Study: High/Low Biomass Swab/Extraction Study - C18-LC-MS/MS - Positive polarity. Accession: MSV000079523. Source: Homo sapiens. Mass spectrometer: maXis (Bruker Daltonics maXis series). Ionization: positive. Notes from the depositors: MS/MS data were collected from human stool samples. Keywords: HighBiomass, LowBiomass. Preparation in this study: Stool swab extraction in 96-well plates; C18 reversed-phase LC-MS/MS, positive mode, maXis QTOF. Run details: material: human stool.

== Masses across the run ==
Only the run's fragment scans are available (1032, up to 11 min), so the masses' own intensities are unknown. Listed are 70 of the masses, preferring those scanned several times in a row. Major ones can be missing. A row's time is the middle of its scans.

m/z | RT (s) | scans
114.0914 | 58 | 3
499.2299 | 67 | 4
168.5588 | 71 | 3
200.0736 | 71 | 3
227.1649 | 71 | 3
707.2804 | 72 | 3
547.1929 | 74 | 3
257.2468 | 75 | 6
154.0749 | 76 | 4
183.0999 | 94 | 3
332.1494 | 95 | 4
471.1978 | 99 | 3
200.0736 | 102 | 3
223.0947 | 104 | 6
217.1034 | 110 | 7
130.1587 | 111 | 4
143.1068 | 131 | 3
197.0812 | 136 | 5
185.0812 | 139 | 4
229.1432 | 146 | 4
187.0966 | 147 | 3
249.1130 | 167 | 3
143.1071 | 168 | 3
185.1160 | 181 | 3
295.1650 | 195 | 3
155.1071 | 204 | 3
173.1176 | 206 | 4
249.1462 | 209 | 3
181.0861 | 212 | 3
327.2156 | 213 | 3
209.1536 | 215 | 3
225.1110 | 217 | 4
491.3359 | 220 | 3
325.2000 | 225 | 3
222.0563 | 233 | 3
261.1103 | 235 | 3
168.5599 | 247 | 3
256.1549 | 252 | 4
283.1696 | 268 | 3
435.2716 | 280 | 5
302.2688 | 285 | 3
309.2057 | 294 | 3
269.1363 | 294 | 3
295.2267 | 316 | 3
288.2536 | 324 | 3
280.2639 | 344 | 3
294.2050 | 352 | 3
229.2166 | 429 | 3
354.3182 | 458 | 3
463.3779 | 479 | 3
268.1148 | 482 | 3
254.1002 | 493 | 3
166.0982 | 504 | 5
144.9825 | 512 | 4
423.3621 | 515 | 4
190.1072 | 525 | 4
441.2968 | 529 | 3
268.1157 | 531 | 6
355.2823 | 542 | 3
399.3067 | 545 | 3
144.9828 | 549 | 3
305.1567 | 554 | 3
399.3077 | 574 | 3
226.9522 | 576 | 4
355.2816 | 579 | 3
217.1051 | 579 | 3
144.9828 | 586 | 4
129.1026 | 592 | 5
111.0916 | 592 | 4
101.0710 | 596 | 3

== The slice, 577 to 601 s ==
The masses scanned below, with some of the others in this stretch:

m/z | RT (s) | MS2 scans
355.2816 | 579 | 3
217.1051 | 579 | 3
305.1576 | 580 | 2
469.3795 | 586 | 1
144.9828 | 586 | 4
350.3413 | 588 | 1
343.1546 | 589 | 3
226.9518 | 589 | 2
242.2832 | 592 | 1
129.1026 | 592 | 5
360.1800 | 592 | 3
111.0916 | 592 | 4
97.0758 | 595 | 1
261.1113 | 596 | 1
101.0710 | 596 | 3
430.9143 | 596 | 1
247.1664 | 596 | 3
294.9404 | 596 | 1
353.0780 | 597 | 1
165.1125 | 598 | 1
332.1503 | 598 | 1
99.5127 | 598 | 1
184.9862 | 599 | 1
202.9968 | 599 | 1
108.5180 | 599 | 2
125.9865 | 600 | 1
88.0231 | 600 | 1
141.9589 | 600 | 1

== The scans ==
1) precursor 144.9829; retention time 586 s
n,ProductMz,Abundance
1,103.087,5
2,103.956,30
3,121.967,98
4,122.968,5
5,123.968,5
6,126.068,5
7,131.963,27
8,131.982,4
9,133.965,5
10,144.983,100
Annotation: Reads as inorganic or metal-containing ion.

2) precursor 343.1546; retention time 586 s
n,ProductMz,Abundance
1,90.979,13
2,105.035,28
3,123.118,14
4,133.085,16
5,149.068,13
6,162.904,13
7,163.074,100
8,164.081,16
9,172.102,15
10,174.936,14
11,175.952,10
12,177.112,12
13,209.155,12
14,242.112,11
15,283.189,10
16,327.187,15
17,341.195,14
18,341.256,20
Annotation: Likely Di(propylene glycol) dibenzoate, CC(COCC(C)OC(=O)c1ccccc1)OC(=O)c1ccccc1 or a close isomer (C20H22O5, [M+H]+).

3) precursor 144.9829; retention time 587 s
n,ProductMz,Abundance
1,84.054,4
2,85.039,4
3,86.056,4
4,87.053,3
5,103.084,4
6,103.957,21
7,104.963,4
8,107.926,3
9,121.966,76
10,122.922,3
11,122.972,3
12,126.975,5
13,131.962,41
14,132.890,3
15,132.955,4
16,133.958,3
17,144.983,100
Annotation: Reads as inorganic or metal-containing ion.

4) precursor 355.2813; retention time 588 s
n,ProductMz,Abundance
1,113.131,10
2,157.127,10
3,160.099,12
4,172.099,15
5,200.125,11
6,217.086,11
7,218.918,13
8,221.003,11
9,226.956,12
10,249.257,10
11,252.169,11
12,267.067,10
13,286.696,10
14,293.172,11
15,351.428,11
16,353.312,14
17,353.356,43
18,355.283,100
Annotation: Unknown.

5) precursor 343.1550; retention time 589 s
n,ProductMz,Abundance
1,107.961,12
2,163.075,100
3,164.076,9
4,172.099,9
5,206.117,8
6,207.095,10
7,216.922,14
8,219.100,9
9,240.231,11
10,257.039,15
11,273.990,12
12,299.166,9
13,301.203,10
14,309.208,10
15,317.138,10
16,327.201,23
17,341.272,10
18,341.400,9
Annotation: Likely Di(propylene glycol) dibenzoate, CC(COCC(C)OC(=O)c1ccccc1)OC(=O)c1ccccc1 or a close isomer (C20H22O5, [M+H]+).
Possible structures for C20H22O5 [M+H]+ (probability): 0.43 Di(propylene glycol) dibenzoate, CC(COCC(C)OC(=O)c1ccccc1)OC(=O)c1ccccc1; 0.04 2-(2-benzoyloxypropoxy)propyl benzoate, CC(COC(=O)c1ccccc1)OCC(C)OC(=O)c1ccccc1; 0.53 other

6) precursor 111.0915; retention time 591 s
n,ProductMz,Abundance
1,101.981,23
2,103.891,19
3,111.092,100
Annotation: Composition C6H11N2+; not identified further. A better scan would help confirm this.

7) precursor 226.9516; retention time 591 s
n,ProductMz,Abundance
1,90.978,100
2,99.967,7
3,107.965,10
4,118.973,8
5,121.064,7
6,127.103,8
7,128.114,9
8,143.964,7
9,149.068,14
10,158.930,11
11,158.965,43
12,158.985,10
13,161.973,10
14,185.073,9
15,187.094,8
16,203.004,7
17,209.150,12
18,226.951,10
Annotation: Reads as salt cluster ion. A better scan would help confirm this.

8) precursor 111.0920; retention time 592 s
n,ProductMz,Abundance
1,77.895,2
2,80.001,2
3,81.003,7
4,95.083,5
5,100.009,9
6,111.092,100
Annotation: Tentative composition C6H11N2+.

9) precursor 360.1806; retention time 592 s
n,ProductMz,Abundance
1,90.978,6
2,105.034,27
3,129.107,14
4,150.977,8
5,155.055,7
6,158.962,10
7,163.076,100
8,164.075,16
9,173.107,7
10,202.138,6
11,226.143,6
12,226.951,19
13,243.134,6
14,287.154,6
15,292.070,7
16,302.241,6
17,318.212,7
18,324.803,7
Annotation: Tentative composition C20H26NO5+.

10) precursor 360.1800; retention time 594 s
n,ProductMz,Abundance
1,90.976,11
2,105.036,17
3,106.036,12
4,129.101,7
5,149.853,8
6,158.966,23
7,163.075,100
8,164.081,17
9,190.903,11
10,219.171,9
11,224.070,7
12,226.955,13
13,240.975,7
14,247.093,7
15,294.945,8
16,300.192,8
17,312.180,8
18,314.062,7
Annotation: Tentative composition C20H26NO5+. Some main peaks are unassigned, so the spectrum may be mixed.

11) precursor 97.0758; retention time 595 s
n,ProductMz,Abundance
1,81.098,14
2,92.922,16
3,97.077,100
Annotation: Tentative composition C5H9N2+. May be an in-source fragment.

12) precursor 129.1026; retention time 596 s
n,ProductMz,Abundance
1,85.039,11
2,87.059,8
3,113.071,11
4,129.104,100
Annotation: Likely formula C6H12N2O ([M+H]+, ion C6H13N2O+).
Possible structures for C6H12N2O [M+H]+ (probability): 0.05 CCCNCC(O)C#N (in silico); 0.04 2-propoxy-4,5-dihydro-1H-imidazole, CCCOC1=NCCN1; 0.03 OCC1C=CNCCN1 (in silico); 0.88 other

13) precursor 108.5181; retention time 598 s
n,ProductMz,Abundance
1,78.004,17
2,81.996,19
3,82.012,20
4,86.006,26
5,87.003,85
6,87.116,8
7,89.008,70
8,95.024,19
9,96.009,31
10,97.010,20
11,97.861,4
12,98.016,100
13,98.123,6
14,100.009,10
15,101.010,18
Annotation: Unassigned.

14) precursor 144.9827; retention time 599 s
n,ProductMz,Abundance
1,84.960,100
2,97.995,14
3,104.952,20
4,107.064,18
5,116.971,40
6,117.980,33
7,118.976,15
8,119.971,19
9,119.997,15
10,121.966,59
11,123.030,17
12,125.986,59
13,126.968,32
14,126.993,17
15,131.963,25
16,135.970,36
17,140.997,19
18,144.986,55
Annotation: Reads as inorganic or metal-containing ion. A better scan would help confirm this.

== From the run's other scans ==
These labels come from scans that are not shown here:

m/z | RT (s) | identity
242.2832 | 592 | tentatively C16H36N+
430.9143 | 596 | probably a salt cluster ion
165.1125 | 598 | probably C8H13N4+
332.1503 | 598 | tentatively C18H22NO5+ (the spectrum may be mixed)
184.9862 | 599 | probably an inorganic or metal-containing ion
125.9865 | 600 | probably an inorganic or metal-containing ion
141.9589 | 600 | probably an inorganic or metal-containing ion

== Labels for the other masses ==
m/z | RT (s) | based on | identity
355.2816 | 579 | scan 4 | unknown
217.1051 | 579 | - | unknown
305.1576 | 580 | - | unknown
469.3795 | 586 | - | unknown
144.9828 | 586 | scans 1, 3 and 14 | probably an inorganic or metal-containing ion
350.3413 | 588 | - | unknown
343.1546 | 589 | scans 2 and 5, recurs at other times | likely Di(propylene glycol) dibenzoate or an isomer, C20H22O5 [M+H]+, usually a lab contaminant (perhaps background, or a peak's tail)
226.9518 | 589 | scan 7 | probably a salt cluster ion
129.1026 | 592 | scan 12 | probably C6H12N2O [M+H]+
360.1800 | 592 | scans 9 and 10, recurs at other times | tentatively C20H26NO5+ (perhaps background, or a peak's tail)
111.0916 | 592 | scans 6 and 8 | probably C6H11N2+
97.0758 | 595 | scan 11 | tentatively C5H9N2+
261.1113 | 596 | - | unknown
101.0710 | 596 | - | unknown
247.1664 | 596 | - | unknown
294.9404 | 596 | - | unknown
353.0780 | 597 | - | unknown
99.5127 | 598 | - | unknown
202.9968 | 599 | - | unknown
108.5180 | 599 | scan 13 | unknown
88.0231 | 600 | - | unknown